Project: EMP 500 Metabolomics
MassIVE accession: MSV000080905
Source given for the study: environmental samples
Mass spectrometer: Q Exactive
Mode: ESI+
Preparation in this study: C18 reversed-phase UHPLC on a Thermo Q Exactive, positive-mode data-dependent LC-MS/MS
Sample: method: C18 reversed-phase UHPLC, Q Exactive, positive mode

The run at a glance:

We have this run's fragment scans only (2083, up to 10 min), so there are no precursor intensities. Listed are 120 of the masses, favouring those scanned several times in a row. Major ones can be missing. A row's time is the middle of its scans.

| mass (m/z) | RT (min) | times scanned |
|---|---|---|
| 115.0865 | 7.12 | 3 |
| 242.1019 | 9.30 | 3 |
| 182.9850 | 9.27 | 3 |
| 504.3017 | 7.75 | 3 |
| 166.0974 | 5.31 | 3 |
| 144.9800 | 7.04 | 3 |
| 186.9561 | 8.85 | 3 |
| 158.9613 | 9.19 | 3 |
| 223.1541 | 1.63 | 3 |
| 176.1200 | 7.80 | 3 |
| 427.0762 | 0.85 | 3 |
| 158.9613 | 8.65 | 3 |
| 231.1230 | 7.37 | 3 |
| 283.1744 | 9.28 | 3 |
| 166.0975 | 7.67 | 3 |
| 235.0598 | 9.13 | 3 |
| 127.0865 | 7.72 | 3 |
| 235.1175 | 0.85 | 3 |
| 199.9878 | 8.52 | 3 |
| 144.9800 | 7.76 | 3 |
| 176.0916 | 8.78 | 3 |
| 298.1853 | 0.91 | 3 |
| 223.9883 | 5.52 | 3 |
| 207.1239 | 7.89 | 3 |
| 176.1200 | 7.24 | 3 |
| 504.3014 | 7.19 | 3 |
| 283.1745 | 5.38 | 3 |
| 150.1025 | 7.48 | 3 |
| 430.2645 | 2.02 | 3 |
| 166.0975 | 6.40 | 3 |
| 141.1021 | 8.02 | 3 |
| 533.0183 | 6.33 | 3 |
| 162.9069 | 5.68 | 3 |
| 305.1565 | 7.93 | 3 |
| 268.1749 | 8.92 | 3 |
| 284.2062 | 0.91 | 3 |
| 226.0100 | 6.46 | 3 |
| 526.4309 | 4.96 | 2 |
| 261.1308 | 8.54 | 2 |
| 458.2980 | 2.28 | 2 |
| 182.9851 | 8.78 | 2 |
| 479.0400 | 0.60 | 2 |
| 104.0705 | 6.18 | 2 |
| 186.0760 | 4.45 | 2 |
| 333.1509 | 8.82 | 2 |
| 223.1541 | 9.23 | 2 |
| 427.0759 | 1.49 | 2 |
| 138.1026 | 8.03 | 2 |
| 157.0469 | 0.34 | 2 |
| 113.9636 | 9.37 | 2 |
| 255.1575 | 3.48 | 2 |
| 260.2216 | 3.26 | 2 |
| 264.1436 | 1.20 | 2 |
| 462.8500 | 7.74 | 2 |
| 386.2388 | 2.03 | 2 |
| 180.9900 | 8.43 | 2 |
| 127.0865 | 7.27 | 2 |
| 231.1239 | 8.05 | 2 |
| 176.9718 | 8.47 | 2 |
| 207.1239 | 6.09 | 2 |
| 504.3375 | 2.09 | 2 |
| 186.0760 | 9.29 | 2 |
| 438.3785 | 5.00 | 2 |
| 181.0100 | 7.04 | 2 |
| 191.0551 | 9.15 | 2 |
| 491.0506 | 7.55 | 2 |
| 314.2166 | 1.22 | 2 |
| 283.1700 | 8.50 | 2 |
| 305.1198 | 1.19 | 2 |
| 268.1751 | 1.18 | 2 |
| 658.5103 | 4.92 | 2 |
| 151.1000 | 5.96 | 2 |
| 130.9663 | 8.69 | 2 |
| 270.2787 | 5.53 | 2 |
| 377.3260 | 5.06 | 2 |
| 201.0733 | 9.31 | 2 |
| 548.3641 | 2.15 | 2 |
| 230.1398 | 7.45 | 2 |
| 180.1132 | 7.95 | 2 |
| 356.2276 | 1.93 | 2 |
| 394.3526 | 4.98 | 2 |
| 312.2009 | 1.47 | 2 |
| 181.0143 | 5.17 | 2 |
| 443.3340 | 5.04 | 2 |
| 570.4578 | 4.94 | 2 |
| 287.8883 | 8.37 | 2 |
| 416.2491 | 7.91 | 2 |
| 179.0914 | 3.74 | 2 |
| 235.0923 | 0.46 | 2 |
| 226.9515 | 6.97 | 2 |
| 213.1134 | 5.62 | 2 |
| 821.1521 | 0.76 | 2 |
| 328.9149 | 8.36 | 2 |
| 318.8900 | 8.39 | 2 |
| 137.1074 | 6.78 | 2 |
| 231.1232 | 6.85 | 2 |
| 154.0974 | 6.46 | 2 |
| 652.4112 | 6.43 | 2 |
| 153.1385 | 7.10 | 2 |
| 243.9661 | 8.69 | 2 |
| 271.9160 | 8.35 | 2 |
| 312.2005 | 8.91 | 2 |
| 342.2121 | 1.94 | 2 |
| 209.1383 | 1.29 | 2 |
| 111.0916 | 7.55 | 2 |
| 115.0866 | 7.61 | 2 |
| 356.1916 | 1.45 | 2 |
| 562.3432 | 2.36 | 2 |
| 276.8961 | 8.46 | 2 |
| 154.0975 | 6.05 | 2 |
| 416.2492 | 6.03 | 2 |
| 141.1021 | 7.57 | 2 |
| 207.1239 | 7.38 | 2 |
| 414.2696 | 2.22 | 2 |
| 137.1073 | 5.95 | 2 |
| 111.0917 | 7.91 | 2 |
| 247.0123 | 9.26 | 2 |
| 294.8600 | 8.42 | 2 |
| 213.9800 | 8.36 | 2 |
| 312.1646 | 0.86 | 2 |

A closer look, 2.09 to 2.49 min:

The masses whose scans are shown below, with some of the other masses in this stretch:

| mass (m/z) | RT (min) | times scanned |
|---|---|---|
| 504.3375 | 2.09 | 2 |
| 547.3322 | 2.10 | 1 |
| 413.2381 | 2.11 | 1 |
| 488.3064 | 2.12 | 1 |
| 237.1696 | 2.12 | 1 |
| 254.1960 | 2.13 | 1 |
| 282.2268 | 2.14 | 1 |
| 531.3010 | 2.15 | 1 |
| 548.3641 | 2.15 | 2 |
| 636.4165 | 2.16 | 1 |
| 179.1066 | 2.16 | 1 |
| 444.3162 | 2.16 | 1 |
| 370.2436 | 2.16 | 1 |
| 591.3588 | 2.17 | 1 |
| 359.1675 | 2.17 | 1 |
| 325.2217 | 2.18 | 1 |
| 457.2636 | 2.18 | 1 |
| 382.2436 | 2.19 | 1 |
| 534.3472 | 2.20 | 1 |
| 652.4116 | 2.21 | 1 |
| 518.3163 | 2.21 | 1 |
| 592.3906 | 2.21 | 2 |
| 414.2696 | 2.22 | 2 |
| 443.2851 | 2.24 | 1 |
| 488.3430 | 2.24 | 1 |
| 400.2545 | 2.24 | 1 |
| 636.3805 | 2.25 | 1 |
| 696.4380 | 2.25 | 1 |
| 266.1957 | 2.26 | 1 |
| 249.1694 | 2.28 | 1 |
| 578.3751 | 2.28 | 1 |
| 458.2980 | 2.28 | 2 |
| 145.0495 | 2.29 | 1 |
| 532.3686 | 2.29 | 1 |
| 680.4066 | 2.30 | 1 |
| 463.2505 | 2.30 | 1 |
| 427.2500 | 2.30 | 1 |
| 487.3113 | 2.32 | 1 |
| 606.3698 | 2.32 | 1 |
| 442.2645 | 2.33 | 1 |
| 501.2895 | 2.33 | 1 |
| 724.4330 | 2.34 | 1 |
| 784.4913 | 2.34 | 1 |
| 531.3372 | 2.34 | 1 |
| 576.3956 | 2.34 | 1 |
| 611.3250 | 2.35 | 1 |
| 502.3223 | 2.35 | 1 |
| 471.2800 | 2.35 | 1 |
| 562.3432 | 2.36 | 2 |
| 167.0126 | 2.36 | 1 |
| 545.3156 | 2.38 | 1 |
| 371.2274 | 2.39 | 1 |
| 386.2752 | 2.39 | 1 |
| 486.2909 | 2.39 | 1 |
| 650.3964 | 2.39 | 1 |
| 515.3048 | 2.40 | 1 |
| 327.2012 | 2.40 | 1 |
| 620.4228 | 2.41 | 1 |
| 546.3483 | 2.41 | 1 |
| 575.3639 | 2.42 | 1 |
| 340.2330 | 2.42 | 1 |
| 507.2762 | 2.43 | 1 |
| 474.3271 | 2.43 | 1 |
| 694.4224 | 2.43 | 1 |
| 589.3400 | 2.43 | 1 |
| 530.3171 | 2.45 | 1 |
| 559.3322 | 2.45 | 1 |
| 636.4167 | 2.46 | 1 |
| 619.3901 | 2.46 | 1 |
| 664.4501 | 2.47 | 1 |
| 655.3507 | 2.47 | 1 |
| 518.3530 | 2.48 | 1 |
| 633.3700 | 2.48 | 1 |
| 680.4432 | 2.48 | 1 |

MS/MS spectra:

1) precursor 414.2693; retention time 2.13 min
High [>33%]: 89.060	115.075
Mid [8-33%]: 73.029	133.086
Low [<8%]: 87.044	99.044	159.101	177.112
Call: Ion C18H40NO9+, likely [M+NH4]+ of C18H36O9; structure open. Class: Organooxygen compounds.
Peaks:
m/z 177.112 C8H17O4+
m/z 159.101 C8H15O3+
m/z 115.075 C6H11O2+
m/z 99.044 C5H7O2+
m/z 89.060 C4H9O2+
m/z 87.044 C4H7O2+
m/z 73.029 C3H5O2+
Ranked candidates for C18H36O9 [M+NH4]+:
C=COCCOCCOCCOCCOCCOCCOCCOCCO (0.46)
CCCC(=O)OCCOCCOCCOCCOCCOCCOCCO (0.05)
1,4,7,10,13,16,19,22,25-nonaoxacycloheptacosane, C1COCCOCCOCCOCCOCCOCCOCCOCCO1 (0.03)
not listed (0.46)

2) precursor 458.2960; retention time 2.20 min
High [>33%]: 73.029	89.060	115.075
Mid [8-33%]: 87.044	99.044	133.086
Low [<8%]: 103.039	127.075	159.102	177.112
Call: Ion C20H44NO10+, likely [M+NH4]+ of C20H40O10; structure open.
Peaks:
m/z 177.112 C8H17O4+
m/z 159.102 C8H15O3+
m/z 127.075 C7H11O2+
m/z 115.075 C6H11O2+
m/z 103.039 C4H7O3+
m/z 99.044 C5H7O2+
m/z 89.060 C4H9O2+
m/z 87.044 C4H7O2+
m/z 73.029 C3H5O2+
Ranked candidates for C20H40O10 [M+NH4]+:
C=COCCOCCOCCOCCOCCOCCOCCOCCOCCO (in silico) (0.08)
CCCOC(=O)CCOCCOCCOCCOCCOCCOCCOCCO (in silico) (0.05)
not listed (0.87)

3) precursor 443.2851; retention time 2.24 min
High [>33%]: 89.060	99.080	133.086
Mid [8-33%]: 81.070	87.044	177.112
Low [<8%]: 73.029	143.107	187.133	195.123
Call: Ion C20H43O10+, likely [M+H]+ of C20H42O10; structure open. Class: Organooxygen compounds.
Peaks:
m/z 195.123 C8H19O5+
m/z 187.133 C10H19O3+
m/z 177.112 C8H17O4+
m/z 143.107 C8H15O2+
m/z 99.080 C6H11O+
m/z 89.060 C4H9O2+
m/z 87.044 C4H7O2+
m/z 81.070 C6H9+
m/z 73.029 C3H5O2+
Ranked candidates for C20H42O10 [M+H]+:
CCC(CO)(COCCOCCOCCO)COCCOCCOCCOCCO (in silico) (0.08)
CCC(COCCOCCO)(COCCOCCO)COCCOCCOCCO (0.07)
CCC(O)COCCOCCOCCOCCOCCOCCOCCOCCO (0.04)
OCCOCCOCCOCCOCCCCC(O)COCCOCCOCCO (in silico) (0.03)
not listed (0.78)

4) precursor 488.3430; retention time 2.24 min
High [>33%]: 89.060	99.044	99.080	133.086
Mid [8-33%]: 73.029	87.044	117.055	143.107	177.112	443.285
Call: Ion C22H50NO10+, likely [M+NH4]+ of C22H46O10; structure open. Class: Organooxygen compounds.
Peaks:
m/z 443.285 C20H43O10+
m/z 177.112 C8H17O4+
m/z 143.107 C8H15O2+
m/z 117.055 C5H9O3+
m/z 99.080 C6H11O+
m/z 99.044 C5H7O2+
m/z 89.060 C4H9O2+
m/z 87.044 C4H7O2+
m/z 73.029 C3H5O2+

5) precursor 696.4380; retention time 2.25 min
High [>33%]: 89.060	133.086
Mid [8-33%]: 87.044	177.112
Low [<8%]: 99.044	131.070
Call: Likely HO-PEG15-OH, OCCOCCOCCOCCOCCOCCOCCOCCOCCOCCOCCOCCOCCOCCOCCO (C30H62O16, [M+NH4]+). Class: Organooxygen compounds.
Peaks:
m/z 177.112 C8H17O4+ from *CCOCCOCCOCCO
m/z 131.070 C6H11O3+
m/z 99.044 C5H7O2+
m/z 89.060 C4H9O2+ from *CCOCCO
m/z 87.044 C4H7O2+
Ranked candidates for C30H62O16 [M+NH4]+:
HO-PEG15-OH, OCCOCCOCCOCCOCCOCCOCCOCCOCCOCCOCCOCCOCCOCCOCCO (0.89)
not listed (0.11)

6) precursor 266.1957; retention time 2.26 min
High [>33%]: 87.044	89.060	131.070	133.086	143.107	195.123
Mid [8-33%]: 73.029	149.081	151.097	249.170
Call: Ion C12H28NO5+, likely [M+NH4]+ of C12H24O5; structure open. Class: Organooxygen compounds.
Peaks:
m/z 249.170 C12H25O5+
m/z 195.123 C8H19O5+
m/z 151.097 C6H15O4+
m/z 149.081 C6H13O4+
m/z 143.107 C8H15O2+
m/z 131.070 C6H11O3+
m/z 89.060 C4H9O2+
m/z 87.044 C4H7O2+
m/z 73.029 C3H5O2+
Ranked candidates for C12H24O5 [M+NH4]+:
C=C(C)COCCOCCOCCOCCO (0.36)
2-[2-[2-(2-but-1-enoxyethoxy)ethoxy]ethoxy]ethanol, CCC=COCCOCCOCCOCCO (0.04)
not listed (0.60)

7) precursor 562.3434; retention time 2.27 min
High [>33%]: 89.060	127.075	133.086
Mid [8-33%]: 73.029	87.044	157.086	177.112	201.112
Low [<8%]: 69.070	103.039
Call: Ion C24H52NO13+, likely [M+NH4]+ of C24H48O13; structure open.
Peaks:
m/z 201.112 C10H17O4+
m/z 177.112 C8H17O4+
m/z 157.086 C8H13O3+
m/z 127.075 C7H11O2+
m/z 103.039 C4H7O3+
m/z 89.060 C4H9O2+
m/z 87.044 C4H7O2+
m/z 73.029 C3H5O2+
m/z 69.070 C5H9+

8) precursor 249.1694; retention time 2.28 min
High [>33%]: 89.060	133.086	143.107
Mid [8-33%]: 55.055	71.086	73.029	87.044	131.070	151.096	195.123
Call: Appears at about the same time as scan 6, and the two masses fit one molecule, C12H24O5, as [M+NH4]+ there and [M+H]+ here. That would make the ion C12H25O5+.
Peaks:
m/z 195.123 C8H19O5+
m/z 151.096 C6H15O4+
m/z 143.107 C8H15O2+
m/z 131.070 C6H11O3+
m/z 89.060 C4H9O2+
m/z 87.044 C4H7O2+
m/z 73.029 C3H5O2+
m/z 71.086 C5H11+
m/z 55.055 C4H7+
Ranked candidates for C12H24O5 [M+H]+:
2-[2-[2-(2-but-1-enoxyethoxy)ethoxy]ethoxy]ethanol, CCC=COCCOCCOCCOCCO (0.18)
CC(C)=COCCOCCOCCOCCO (in silico) (0.03)
not listed (0.79)

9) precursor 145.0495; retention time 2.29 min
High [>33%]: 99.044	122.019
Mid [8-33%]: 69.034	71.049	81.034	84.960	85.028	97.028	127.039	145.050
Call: Best ion formula, uncertain: C6H9O4+.
Peaks:
m/z 145.050 precursor
m/z 127.039 C6H7O3+
m/z 99.044 C5H7O2+
m/z 97.028 C5H5O2+
m/z 85.028 C4H5O2+
m/z 81.034 C5H5O+
m/z 71.049 C4H7O+
m/z 69.034 C4H5O+

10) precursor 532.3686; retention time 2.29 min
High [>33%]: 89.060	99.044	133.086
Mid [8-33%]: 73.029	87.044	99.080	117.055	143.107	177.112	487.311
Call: Ion C24H54NO11+, likely [M+NH4]+ of C24H50O11; structure open. Class: Organooxygen compounds.
Peaks:
m/z 487.311 C22H47O11+
m/z 177.112 C8H17O4+
m/z 143.107 C8H15O2+
m/z 117.055 C5H9O3+
m/z 99.080 C6H11O+
m/z 99.044 C5H7O2+
m/z 89.060 C4H9O2+
m/z 87.044 C4H7O2+
m/z 73.029 C3H5O2+
Ranked candidates for C24H50O11 [M+NH4]+:
CCCCOCCOCCOCCOCCOCCOCCOCCOCCOCCOCCO (0.10)
CC(C)CC(O)COCCOCCOCCOCCOCCOCCOCCOCCOCCO (0.04)
not listed (0.86)

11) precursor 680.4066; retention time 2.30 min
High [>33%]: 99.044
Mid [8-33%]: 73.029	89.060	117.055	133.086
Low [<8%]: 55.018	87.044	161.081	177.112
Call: Ion C29H62NO16+, likely [M+NH4]+ of C29H58O16; structure open. Class: Carboxylic acids and derivatives.
Peaks:
m/z 177.112 C8H17O4+
m/z 161.081 C7H13O4+
m/z 117.055 C5H9O3+
m/z 99.044 C5H7O2+
m/z 89.060 C4H9O2+
m/z 87.044 C4H7O2+
m/z 73.029 C3H5O2+
m/z 55.018 C3H3O+
Ranked candidates for C29H58O16 [M+NH4]+:
O=C(O)CCOCCOCCOCCOCCOCCOCCOCCOCCOCCOCCOCCOCCOCCO (0.23)
O=C(CCOCCOCCOCCOCCOCCOCCOCCO)OCCOCCOCCOCCOCCOCCO (in silico) (0.04)
COC(=O)COCCOCCOCCOCCOCCOCCOCCOCCOCCOCCOCCOCCOCCO (0.04)
O=C(CCOCCOCCOCCOCCOCCOCCOCCOCCOCCOCCOCCOCCO)OCCO (in silico) (0.03)
not listed (0.66)

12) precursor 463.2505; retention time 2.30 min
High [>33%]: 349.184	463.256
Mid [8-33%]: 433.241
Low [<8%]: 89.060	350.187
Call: Candidate ion formulas, none certain: C26H39O5S+ 0.72. If right, neutral C26H38O5S, [M+H]+. Assuming C26H39O5S+: assigned product ions: 433.241 C25H37O4S+, 349.184 C20H29O3S+. Precursor loses CH2O to 433.241.

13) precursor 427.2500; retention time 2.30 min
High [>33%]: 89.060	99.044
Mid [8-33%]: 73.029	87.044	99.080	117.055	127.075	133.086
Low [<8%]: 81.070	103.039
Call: Candidate ion formulas, none certain: C23H39O5S+ 0.44. Fragments with one fitting formula: 127.075 C7H11O2+, 117.055 C5H9O3+, 103.039 C4H7O3+, 99.080 C6H11O+, 99.044 C5H7O2+, 89.060 C4H9O2+, 87.044 C4H7O2+, 81.070 C6H9+, 73.029 C3H5O2+. Commonly read as 89.060 (polyethylene glycol unit), though other structures fit.

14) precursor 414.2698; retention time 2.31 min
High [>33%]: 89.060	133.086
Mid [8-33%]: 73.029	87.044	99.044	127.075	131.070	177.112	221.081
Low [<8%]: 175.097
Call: Ion C18H40NO9+, likely [M+NH4]+ of C18H36O9; structure open.
Peaks:
m/z 221.081 C12H13O4+
m/z 177.112 C8H17O4+
m/z 175.097 C8H15O4+
m/z 131.070 C6H11O3+
m/z 127.075 C7H11O2+
m/z 99.044 C5H7O2+
m/z 89.060 C4H9O2+
m/z 87.044 C4H7O2+
m/z 73.029 C3H5O2+

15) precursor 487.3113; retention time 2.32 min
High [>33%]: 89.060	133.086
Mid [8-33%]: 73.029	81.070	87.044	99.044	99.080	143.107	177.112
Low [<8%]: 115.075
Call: The ion is C22H47O11+. Class: Organooxygen compounds.
Peaks:
m/z 177.112 C8H17O4+
m/z 143.107 C8H15O2+
m/z 115.075 C6H11O2+
m/z 99.080 C6H11O+
m/z 99.044 C5H7O2+
m/z 89.060 C4H9O2+
m/z 87.044 C4H7O2+
m/z 81.070 C6H9+
m/z 73.029 C3H5O2+

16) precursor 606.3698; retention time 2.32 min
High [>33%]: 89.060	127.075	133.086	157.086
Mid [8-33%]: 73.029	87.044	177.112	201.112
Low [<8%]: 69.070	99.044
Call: Ion C26H56NO14+, likely [M+NH4]+ of C26H52O14; structure open.
Peaks:
m/z 201.112 C10H17O4+
m/z 177.112 C8H17O4+
m/z 157.086 C8H13O3+
m/z 127.075 C7H11O2+
m/z 99.044 C5H7O2+
m/z 89.060 C4H9O2+
m/z 87.044 C4H7O2+
m/z 73.029 C3H5O2+
m/z 69.070 C5H9+

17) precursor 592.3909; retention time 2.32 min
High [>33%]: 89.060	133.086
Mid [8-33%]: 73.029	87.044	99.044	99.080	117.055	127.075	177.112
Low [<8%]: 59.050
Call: Tentatively OCCOCCOCCOCCOCCOCCCCOCCOCCOCCOCCOCCOCCO or a related isomer (C26H54O13, [M+NH4]+). Class: Organooxygen compounds.
Peaks:
m/z 177.112 C8H17O4+
m/z 127.075 C7H11O2+
m/z 117.055 C5H9O3+
m/z 99.080 C6H11O+
m/z 99.044 C5H7O2+
m/z 89.060 C4H9O2+
m/z 87.044 C4H7O2+
m/z 73.029 C3H5O2+
m/z 59.050 C3H7O+

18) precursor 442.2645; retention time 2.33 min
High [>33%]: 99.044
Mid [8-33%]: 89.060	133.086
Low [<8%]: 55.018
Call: Ion C19H40NO10+, likely [M+NH4]+ of C19H36O10; structure open. This scan alone may not settle the call.
Peaks:
m/z 99.044 C5H7O2+
m/z 89.060 C4H9O2+
m/z 55.018 C3H3O+
Ranked candidates for C19H36O10 [M+NH4]+:
C=CC(=O)OCCOCCOCCOCCOCCOCCOCCOCCO (0.20)
not listed (0.80)

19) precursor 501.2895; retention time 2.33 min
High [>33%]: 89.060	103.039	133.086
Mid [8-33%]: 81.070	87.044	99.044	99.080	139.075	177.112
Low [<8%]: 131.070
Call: Ion C22H45O12+, likely [M+H]+ of C22H44O12; structure open. Class: Carboxylic acids and derivatives.
Peaks:
m/z 177.112 C8H17O4+
m/z 139.075 C8H11O2+
m/z 131.070 C6H11O3+
m/z 103.039 C4H7O3+
m/z 99.080 C6H11O+
m/z 99.044 C5H7O2+
m/z 89.060 C4H9O2+
m/z 87.044 C4H7O2+
m/z 81.070 C6H9+

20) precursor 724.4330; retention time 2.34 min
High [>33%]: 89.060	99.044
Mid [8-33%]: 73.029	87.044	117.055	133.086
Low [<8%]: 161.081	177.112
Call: Ion C31H66NO17+, likely [M+NH4]+ of C31H62O17; structure open.
Peaks:
m/z 177.112 C8H17O4+
m/z 161.081 C7H13O4+
m/z 117.055 C5H9O3+
m/z 99.044 C5H7O2+
m/z 89.060 C4H9O2+
m/z 87.044 C4H7O2+
m/z 73.029 C3H5O2+
Ranked candidates for C31H62O17 [M+NH4]+:
O=C(O)CCOCCOCCOCCOCCOCCOCCOCCOCCOCCOCCOCCOCCOCCOCCO (0.12)
O=C(CCOCCOCCOCCOCCOCCOCCOCCO)OCCOCCOCCOCCOCCOCCOCCO (in silico) (0.03)
not listed (0.85)

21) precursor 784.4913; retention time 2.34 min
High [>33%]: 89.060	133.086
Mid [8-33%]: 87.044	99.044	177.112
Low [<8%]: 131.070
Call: Likely HO-PEG17-OH, OCCOCCOCCOCCOCCOCCOCCOCCOCCOCCOCCOCCOCCOCCOCCOCCOCCO (C34H70O18, [M+NH4]+). Class: Organooxygen compounds.
Peaks:
m/z 177.112 C8H17O4+ from *CCOCCOCCOCCO
m/z 131.070 C6H11O3+
m/z 99.044 C5H7O2+
m/z 89.060 C4H9O2+ from *CCOCCO
m/z 87.044 C4H7O2+
Ranked candidates for C34H70O18 [M+NH4]+:
HO-PEG17-OH, OCCOCCOCCOCCOCCOCCOCCOCCOCCOCCOCCOCCOCCOCCOCCOCCOCCO (0.87)
not listed (0.13)

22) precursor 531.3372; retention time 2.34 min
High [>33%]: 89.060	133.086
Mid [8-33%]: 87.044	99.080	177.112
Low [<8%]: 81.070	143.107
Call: The ion is C24H51O12+. Class: Organooxygen compounds.
Peaks:
m/z 177.112 C8H17O4+
m/z 143.107 C8H15O2+
m/z 99.080 C6H11O+
m/z 89.060 C4H9O2+
m/z 87.044 C4H7O2+
m/z 81.070 C6H9+

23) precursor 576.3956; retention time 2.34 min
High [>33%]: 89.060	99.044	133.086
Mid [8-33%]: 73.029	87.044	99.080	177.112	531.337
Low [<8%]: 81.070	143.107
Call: Ion C26H58NO12+, likely [M+NH4]+ of C26H54O12; structure open.
Peaks:
m/z 531.337 C24H51O12+
m/z 177.112 C8H17O4+
m/z 143.107 C8H15O2+
m/z 99.080 C6H11O+
m/z 99.044 C5H7O2+
m/z 89.060 C4H9O2+
m/z 87.044 C4H7O2+
m/z 81.070 C6H9+
m/z 73.029 C3H5O2+
Ranked candidates for C26H54O12 [M+NH4]+:
CCCCOCCOCCOCCOCCOCCOCCOCCOCCOCCOCCOCCO (0.10)
not listed (0.90)

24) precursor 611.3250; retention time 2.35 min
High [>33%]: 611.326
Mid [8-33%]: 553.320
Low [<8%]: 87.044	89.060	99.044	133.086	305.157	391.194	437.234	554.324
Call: Comes out with scan 16, and together they fit one molecule, C26H52O14, as [M+NH4]+ there and [M+Na]+ here. The ion is then C26H52NaO14+.
Peaks:
m/z 611.326 precursor
m/z 437.234 C18H38NaO10+
m/z 391.194 C16H32NaO9+
m/z 305.157 C12H26NaO7+
m/z 99.044 C5H7O2+
m/z 89.060 C4H9O2+
m/z 87.044 C4H7O2+

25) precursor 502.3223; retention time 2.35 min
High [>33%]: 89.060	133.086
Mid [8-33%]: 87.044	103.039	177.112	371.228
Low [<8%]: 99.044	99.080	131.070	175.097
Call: The ion is C22H48NO11+.
Peaks:
m/z 371.228 C16H35O9+
m/z 177.112 C8H17O4+
m/z 175.097 C8H15O4+
m/z 131.070 C6H11O3+
m/z 103.039 C4H7O3+
m/z 99.080 C6H11O+
m/z 99.044 C5H7O2+
m/z 89.060 C4H9O2+
m/z 87.044 C4H7O2+
Ranked candidates:
NCCOCCOCCOCCOCCOCCOCCOCCOCCOCCOCCO as [M+H]+ (0.14)
C=COCCOCCOCCOCCOCCOCCOCCOCCOCCOCCO as [M+NH4]+ (0.14)
1,4,7,10,13,16,19,22,25,28,31-undecaoxacyclotritriacontane, C1COCCOCCOCCOCCOCCOCCOCCOCCOCCOCCO1 as [M+NH4]+ (0.06)
CC(C)(C)OC(=O)COCCOCCOCCOCCOCCOCCOCCOCCO as [M+NH4]+ (0.03)
not listed (0.63)

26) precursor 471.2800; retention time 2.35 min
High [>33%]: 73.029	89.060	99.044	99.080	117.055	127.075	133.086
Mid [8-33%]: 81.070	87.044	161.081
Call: Ion C21H43O11+, likely [M+H]+ of C21H42O11; structure open.
Peaks:
m/z 161.081 C7H13O4+
m/z 127.075 C7H11O2+
m/z 117.055 C5H9O3+
m/z 99.080 C6H11O+
m/z 99.044 C5H7O2+
m/z 89.060 C4H9O2+
m/z 87.044 C4H7O2+
m/z 81.070 C6H9+
m/z 73.029 C3H5O2+

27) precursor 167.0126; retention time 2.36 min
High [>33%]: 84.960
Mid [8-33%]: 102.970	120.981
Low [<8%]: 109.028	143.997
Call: Likely calcium adduct ion: CaC5H7N2O2+.

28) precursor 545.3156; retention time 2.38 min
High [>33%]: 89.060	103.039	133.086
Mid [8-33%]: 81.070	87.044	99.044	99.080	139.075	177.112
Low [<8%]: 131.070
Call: Comes out with scan 7, and the two masses fit one molecule, C24H48O13, as [M+NH4]+ there and [M+H]+ here. Without that clue: Candidate ion formulas, none certain: C24H49O13+ 0.80. If right, neutral C24H48O13, [M+H]+. Assuming C24H49O13+: assigned ions: 177.112 C8H17O4+, 139.075 C8H11O2+, 131.070 C6H11O3+, 103.039 C4H7O3+, 99.080 C6H11O+, 99.044 C5H7O2+, 89.060 C4H9O2+, 87.044 C4H7O2+, 81.070 C6H9+.

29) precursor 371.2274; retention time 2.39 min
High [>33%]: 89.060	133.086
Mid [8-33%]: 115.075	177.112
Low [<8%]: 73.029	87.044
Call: Likely Octaethylene glycol, OCCOCCOCCOCCOCCOCCOCCOCCO (C16H34O9, [M+H]+). Class: Organooxygen compounds.
Peaks:
m/z 177.112 C8H17O4+ from *CCOCCOCCOCCO
m/z 115.075 C6H11O2+
m/z 89.060 C4H9O2+ from *CCOCCO
m/z 87.044 C4H7O2+
m/z 73.029 C3H5O2+
Ranked candidates for C16H34O9 [M+H]+:
Octaethylene glycol, OCCOCCOCCOCCOCCOCCOCCOCCO (0.72)
not listed (0.28)

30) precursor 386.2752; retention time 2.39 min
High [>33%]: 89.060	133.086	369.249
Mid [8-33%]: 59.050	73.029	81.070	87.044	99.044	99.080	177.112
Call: Ion C17H40NO8+, likely [M+NH4]+ of C17H36O8; structure open. Class: Organooxygen compounds.
Peaks:
m/z 369.249 C17H37O8+
m/z 177.112 C8H17O4+
m/z 99.080 C6H11O+
m/z 99.044 C5H7O2+
m/z 89.060 C4H9O2+
m/z 87.044 C4H7O2+
m/z 81.070 C6H9+
m/z 73.029 C3H5O2+
m/z 59.050 C3H7O+
Ranked candidates for C17H36O8 [M+NH4]+:
CC(CO)OCC(C)OCC(C)OCCOCCOCCOCCO (in silico) (0.15)
CCCOCCOCCOCCOCCOCCOCCOCCO (0.04)
not listed (0.81)

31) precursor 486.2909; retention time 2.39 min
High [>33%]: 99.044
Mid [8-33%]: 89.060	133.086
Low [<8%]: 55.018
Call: [M+NH4]+ of C21H40O11; best candidate, uncertain: C=CC(=O)OCCOCCOCCOCCOCCOCCOCCOCCOCCO. Class: Carboxylic acids and derivatives.
Peaks:
m/z 99.044 C5H7O2+
m/z 89.060 C4H9O2+
m/z 55.018 C3H3O+
Ranked candidates for C21H40O11 [M+NH4]+:
C=CC(=O)OCCOCCOCCOCCOCCOCCOCCOCCOCCO (0.66)
COC=C(C)C(=O)OCCOCCOCCOCCOCCOCCOCCOCCO (0.06)
not listed (0.28)

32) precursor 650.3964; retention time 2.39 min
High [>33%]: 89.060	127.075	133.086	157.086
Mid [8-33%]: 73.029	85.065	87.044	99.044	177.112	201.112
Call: Ion C28H60NO15+, likely [M+NH4]+ of C28H56O15; structure open.
Peaks:
m/z 201.112 C10H17O4+
m/z 177.112 C8H17O4+
m/z 157.086 C8H13O3+
m/z 127.075 C7H11O2+
m/z 99.044 C5H7O2+
m/z 89.060 C4H9O2+
m/z 87.044 C4H7O2+
m/z 85.065 C5H9O+
m/z 73.029 C3H5O2+

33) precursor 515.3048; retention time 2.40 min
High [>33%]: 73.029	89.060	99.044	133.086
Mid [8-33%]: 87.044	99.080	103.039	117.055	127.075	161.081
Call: Candidate ion formulas, none certain: C23H47O12+ 0.20. Fragments with one fitting formula: 127.075 C7H11O2+, 117.055 C5H9O3+, 103.039 C4H7O3+, 99.080 C6H11O+, 99.044 C5H7O2+, 89.060 C4H9O2+, 87.044 C4H7O2+, 73.029 C3H5O2+. Commonly read as 89.060 (polyethylene glycol unit), though other structures fit.

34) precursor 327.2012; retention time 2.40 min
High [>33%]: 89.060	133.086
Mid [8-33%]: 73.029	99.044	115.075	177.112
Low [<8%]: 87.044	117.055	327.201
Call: [M+H]+ of C14H30O8; probably heptaethylene glycol, OCCOCCOCCOCCOCCOCCOCCO or a near isomer. Class: Organooxygen compounds.
Peaks:
m/z 327.201 precursor
m/z 177.112 C8H17O4+
m/z 117.055 C5H9O3+
m/z 115.075 C6H11O2+
m/z 99.044 C5H7O2+
m/z 89.060 C4H9O2+
m/z 87.044 C4H7O2+
m/z 73.029 C3H5O2+
Ranked candidates for C14H30O8 [M+H]+:
heptaethylene glycol, OCCOCCOCCOCCOCCOCCOCCO (0.46)
not listed (0.54)

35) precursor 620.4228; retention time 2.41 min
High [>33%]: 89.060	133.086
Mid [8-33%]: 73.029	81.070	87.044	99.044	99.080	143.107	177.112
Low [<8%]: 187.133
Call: Ion C28H62NO13+, likely [M+NH4]+ of C28H58O13; structure open. Class: Organooxygen compounds.
Peaks:
m/z 187.133 C10H19O3+
m/z 177.112 C8H17O4+
m/z 143.107 C8H15O2+
m/z 99.080 C6H11O+
m/z 99.044 C5H7O2+
m/z 89.060 C4H9O2+
m/z 87.044 C4H7O2+
m/z 81.070 C6H9+
m/z 73.029 C3H5O2+
Ranked candidates for C28H58O13 [M+NH4]+:
CCCCOCCOCCOCCOCCOCCOCCOCCOCCOCCOCCOCCOCCO (0.10)
OCCOCCOCCOCCOCCOCCCCOCCCCOCCOCCOCCOCCOCCO (0.04)
not listed (0.86)

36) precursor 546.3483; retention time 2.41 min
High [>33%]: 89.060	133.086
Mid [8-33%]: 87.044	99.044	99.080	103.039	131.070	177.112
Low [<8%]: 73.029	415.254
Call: Ion C24H52NO12+, likely [M+NH4]+ of C24H48O12; structure open. Class: Organooxygen compounds.
Peaks:
m/z 415.254 C18H39O10+
m/z 177.112 C8H17O4+
m/z 131.070 C6H11O3+
m/z 103.039 C4H7O3+
m/z 99.080 C6H11O+
m/z 99.044 C5H7O2+
m/z 89.060 C4H9O2+
m/z 87.044 C4H7O2+
m/z 73.029 C3H5O2+
Ranked candidates:
C=COCCOCCOCCOCCOCCOCCOCCOCCOCCOCCOCCO as [M+NH4]+ (0.32)
C1COCCOCCOCCOCCOCCOCCOCCOCCOCCOCCOCCO1 as [M+NH4]+ (0.07)
NCCOCCOCCOCCOCCOCCOCCOCCOCCOCCOCCOCCO as [M+H]+ (0.05)
C=CCOCC(O)COCCOCCOCCOCCOCCOCCOCCOCCOCCO as [M+NH4]+ (in silico) (0.03)
not listed (0.53)

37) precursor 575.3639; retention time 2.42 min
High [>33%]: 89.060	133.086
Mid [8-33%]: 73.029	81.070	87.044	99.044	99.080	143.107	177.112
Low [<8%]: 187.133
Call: Best ion formula, uncertain: C26H55O13+. Class: Organooxygen compounds.
Peaks:
m/z 187.133 C10H19O3+
m/z 177.112 C8H17O4+
m/z 143.107 C8H15O2+
m/z 99.080 C6H11O+
m/z 99.044 C5H7O2+
m/z 89.060 C4H9O2+
m/z 87.044 C4H7O2+
m/z 81.070 C6H9+
m/z 73.029 C3H5O2+

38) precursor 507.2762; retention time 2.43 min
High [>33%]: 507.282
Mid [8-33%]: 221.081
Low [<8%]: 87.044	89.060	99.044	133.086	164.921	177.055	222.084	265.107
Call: Fragments with one fitting formula: 89.060 C4H9O2+, 87.044 C4H7O2+. Commonly read as 89.060 (polyethylene glycol unit), though other structures fit.

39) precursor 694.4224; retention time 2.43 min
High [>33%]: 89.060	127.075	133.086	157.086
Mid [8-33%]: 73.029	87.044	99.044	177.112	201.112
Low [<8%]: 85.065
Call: Best ion formula, uncertain: C30H64NO16+.
Peaks:
m/z 201.112 C10H17O4+
m/z 177.112 C8H17O4+
m/z 157.086 C8H13O3+
m/z 127.075 C7H11O2+
m/z 99.044 C5H7O2+
m/z 89.060 C4H9O2+
m/z 87.044 C4H7O2+
m/z 85.065 C5H9O+
m/z 73.029 C3H5O2+

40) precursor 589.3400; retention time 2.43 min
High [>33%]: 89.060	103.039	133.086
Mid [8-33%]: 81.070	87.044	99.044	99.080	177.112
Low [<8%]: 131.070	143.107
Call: Ion C26H53O14+, likely [M+H]+ of C26H52O14; structure open.
Peaks:
m/z 177.112 C8H17O4+
m/z 143.107 C8H15O2+
m/z 131.070 C6H11O3+
m/z 103.039 C4H7O3+
m/z 99.080 C6H11O+
m/z 99.044 C5H7O2+
m/z 89.060 C4H9O2+
m/z 87.044 C4H7O2+
m/z 81.070 C6H9+

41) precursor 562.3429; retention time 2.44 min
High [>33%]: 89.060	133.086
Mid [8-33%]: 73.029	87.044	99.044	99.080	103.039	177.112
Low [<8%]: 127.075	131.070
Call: Ion C24H52NO13+, likely [M+NH4]+ of C24H48O13; structure open.
Peaks:
m/z 177.112 C8H17O4+
m/z 131.070 C6H11O3+
m/z 127.075 C7H11O2+
m/z 103.039 C4H7O3+
m/z 99.080 C6H11O+
m/z 99.044 C5H7O2+
m/z 89.060 C4H9O2+
m/z 87.044 C4H7O2+
m/z 73.029 C3H5O2+
Ranked candidates for C24H48O13 [M+NH4]+:
COC(=O)CCOCCOCCOCCOCCOCCOCCOCCOCCOCCOCCO (0.47)
not listed (0.53)

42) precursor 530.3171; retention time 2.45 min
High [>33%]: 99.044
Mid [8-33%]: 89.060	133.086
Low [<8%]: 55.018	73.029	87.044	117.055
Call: [M+NH4]+ of C23H44O12; best candidate, uncertain: C=CC(=O)OCCOCCOCCOCCOCCOCCOCCOCCOCCOCCO. Class: Carboxylic acids and derivatives.
Peaks:
m/z 117.055 C5H9O3+
m/z 99.044 C5H7O2+
m/z 89.060 C4H9O2+
m/z 87.044 C4H7O2+
m/z 73.029 C3H5O2+
m/z 55.018 C3H3O+
Ranked candidates for C23H44O12 [M+NH4]+:
C=CC(=O)OCCOCCOCCOCCOCCOCCOCCOCCOCCOCCO (0.63)
not listed (0.37)

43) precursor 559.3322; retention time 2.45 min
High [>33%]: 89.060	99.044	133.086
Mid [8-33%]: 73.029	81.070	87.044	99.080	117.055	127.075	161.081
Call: Ion C25H51O13+, likely [M+H]+ of C25H50O13; structure open.
Peaks:
m/z 161.081 C7H13O4+
m/z 127.075 C7H11O2+
m/z 117.055 C5H9O3+
m/z 99.080 C6H11O+
m/z 99.044 C5H7O2+
m/z 89.060 C4H9O2+
m/z 87.044 C4H7O2+
m/z 81.070 C6H9+
m/z 73.029 C3H5O2+

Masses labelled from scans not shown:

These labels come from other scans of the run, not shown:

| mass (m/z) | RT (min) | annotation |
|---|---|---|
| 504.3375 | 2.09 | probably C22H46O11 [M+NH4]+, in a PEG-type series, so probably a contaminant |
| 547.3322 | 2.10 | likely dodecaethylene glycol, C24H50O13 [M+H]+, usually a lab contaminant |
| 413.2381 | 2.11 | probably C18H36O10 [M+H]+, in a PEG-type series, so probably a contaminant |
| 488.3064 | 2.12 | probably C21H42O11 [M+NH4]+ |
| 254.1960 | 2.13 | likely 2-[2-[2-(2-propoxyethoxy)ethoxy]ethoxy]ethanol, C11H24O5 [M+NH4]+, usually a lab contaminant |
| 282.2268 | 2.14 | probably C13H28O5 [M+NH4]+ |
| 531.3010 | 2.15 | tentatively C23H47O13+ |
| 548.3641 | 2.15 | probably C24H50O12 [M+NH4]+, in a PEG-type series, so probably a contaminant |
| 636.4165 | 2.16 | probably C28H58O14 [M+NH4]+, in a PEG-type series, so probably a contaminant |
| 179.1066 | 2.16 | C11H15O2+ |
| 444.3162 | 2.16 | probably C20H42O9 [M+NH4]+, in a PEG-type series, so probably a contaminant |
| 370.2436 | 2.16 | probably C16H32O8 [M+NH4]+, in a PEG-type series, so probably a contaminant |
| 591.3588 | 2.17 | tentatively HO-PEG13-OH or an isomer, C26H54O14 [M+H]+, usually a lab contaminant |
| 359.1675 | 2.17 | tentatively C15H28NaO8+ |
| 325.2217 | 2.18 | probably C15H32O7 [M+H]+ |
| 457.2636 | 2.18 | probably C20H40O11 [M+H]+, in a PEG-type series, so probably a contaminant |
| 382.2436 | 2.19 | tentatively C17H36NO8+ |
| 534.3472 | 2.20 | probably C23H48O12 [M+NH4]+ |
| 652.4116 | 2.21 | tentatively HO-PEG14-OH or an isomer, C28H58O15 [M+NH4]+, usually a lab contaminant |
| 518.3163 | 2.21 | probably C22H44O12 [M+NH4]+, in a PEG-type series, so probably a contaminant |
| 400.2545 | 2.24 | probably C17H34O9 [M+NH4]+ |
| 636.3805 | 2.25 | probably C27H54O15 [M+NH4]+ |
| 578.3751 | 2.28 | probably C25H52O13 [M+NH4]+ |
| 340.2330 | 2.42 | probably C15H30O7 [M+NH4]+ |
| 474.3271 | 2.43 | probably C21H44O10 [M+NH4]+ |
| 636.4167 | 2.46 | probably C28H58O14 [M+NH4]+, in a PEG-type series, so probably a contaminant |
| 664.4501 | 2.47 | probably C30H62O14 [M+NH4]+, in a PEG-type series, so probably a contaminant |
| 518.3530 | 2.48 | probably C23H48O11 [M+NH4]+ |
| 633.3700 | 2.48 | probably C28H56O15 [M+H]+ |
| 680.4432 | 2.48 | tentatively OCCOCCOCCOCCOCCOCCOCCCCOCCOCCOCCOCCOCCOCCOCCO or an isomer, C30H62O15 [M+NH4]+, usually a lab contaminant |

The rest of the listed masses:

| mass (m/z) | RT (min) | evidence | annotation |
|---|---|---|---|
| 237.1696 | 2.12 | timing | probably [M+H]+ of the molecule that gives 254.1960 (C11H24O5), usually a lab contaminant |
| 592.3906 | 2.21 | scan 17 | tentatively OCCOCCOCCOCCOCCOCCCCOCCOCCOCCOCCOCCOCCO or an isomer, C26H54O13 [M+NH4]+, usually a lab contaminant |
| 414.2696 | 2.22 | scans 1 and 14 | probably C18H36O9 [M+NH4]+, in a PEG-type series, so probably a contaminant |
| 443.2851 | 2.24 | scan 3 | probably C20H42O10 [M+H]+, in a PEG-type series, so probably a contaminant |
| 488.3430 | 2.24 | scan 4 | probably C22H46O10 [M+NH4]+, in a PEG-type series, so probably a contaminant |
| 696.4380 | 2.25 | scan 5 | likely HO-PEG15-OH, C30H62O16 [M+NH4]+, usually a lab contaminant |
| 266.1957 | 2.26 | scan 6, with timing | probably [M+NH4]+ of the molecule that gives 249.1694 (C12H24O5) |
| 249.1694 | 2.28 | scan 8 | probably C12H24O5 [M+H]+ |
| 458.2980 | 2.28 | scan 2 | probably C20H40O10 [M+NH4]+ |
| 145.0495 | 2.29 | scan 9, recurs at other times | tentatively C6H9O4+ (perhaps background, or a peak's tail) |
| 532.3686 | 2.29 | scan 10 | probably C24H50O11 [M+NH4]+, in a PEG-type series, so probably a contaminant |
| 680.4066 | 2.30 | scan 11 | probably C29H58O16 [M+NH4]+ |
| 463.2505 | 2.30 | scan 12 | unlabelled |
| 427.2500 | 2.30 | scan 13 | unlabelled |
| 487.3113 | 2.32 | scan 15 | C22H47O11+, in a PEG-type series, so probably a contaminant |
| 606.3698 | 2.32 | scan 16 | probably C26H52O14 [M+NH4]+, in a PEG-type series, so probably a contaminant |
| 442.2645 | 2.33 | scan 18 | probably C19H36O10 [M+NH4]+ |
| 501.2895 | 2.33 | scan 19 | probably C22H44O12 [M+H]+, in a PEG-type series, so probably a contaminant |
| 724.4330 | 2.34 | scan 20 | probably C31H62O17 [M+NH4]+ |
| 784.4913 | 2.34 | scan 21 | likely HO-PEG17-OH, C34H70O18 [M+NH4]+, usually a lab contaminant |
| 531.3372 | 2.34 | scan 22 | C24H51O12+, in a PEG-type series, so probably a contaminant |
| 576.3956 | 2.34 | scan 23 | probably C26H54O12 [M+NH4]+, in a PEG-type series, so probably a contaminant |
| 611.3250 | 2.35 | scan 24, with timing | probably [M+Na]+ of the molecule that gives 606.3698 (C26H52O14), in a PEG-type series, so probably a contaminant |
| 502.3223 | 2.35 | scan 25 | C22H48NO11+ |
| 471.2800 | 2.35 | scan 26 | probably C21H42O11 [M+H]+, in a PEG-type series, so probably a contaminant |
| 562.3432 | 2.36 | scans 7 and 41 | probably C24H48O13 [M+NH4]+, in a PEG-type series, so probably a contaminant |
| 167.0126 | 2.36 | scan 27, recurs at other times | probably a calcium adduct ion (perhaps background, or a peak's tail) |
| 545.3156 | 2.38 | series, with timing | probably [M+H]+ of the molecule that gives 562.3432 (C24H48O13), in a PEG-type series, so probably a contaminant |
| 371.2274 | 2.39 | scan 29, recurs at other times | likely Octaethylene glycol, C16H34O9 [M+H]+, usually a lab contaminant (perhaps background, or a peak's tail) |
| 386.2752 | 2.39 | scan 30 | probably C17H36O8 [M+NH4]+ |
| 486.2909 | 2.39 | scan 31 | tentatively C=CC(=O)OCCOCCOCCOCCOCCOCCOCCOCCOCCO, C21H40O11 [M+NH4]+, usually a lab contaminant |
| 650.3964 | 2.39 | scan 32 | probably C28H56O15 [M+NH4]+, in a PEG-type series, so probably a contaminant |
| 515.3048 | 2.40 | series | likely a PEG-type polymer or detergent, one of a series with steps of C2H4O |
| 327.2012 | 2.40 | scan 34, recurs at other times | likely heptaethylene glycol or an isomer, C14H30O8 [M+H]+, usually a lab contaminant (perhaps background, or a peak's tail) |
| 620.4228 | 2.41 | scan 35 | probably C28H58O13 [M+NH4]+, in a PEG-type series, so probably a contaminant |
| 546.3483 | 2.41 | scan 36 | probably C24H48O12 [M+NH4]+ |
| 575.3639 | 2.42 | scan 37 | tentatively C26H55O13+, in a PEG-type series, so probably a contaminant |
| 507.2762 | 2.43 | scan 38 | unlabelled |
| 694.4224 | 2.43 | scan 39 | tentatively C30H64NO16+, in a PEG-type series, so probably a contaminant |
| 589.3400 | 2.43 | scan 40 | probably C26H52O14 [M+H]+, in a PEG-type series, so probably a contaminant |
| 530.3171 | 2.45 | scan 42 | tentatively C=CC(=O)OCCOCCOCCOCCOCCOCCOCCOCCOCCOCCO, C23H44O12 [M+NH4]+, usually a lab contaminant |
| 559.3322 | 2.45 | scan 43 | probably C25H50O13 [M+H]+, in a PEG-type series, so probably a contaminant |
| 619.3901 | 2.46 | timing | probably [M+H]+ of the molecule that gives 636.4167 (C28H58O14), in a PEG-type series, so probably a contaminant |
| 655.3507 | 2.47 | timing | probably [M+Na]+ of the molecule that gives 650.3964 (C28H56O15), in a PEG-type series, so probably a contaminant |

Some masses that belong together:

- At 2.13 min, 2 masses probably come from one molecule, likely 2-[2-[2-(2-propoxyethoxy)ethoxy]ethoxy]ethanol (C11H24O5), usually a lab contaminant: 254.1960 [M+NH4]+ and 237.1696 [M+H]+.
- At 2.28 min, 2 masses probably come from one molecule, C12H24O5: 249.1694 [M+H]+ and 266.1957 [M+NH4]+.
- At 2.32 min, 2 masses probably come from one molecule, C26H52O14, in a PEG-type series, so probably a contaminant: 606.3698 [M+NH4]+ and 611.3250 [M+Na]+.
- At 2.36 min, 2 masses probably come from one molecule, C24H48O13, in a PEG-type series, so probably a contaminant: 562.3432 [M+NH4]+ and 545.3156 [M+H]+.
- At 2.39 min, 2 masses probably come from one molecule, C28H56O15, in a PEG-type series, so probably a contaminant: 650.3964 [M+NH4]+ and 655.3507 [M+Na]+.
- At 2.46 min, 2 masses probably come from one molecule, C28H58O14, in a PEG-type series, so probably a contaminant: 636.4167 [M+NH4]+ and 619.3901 [M+H]+.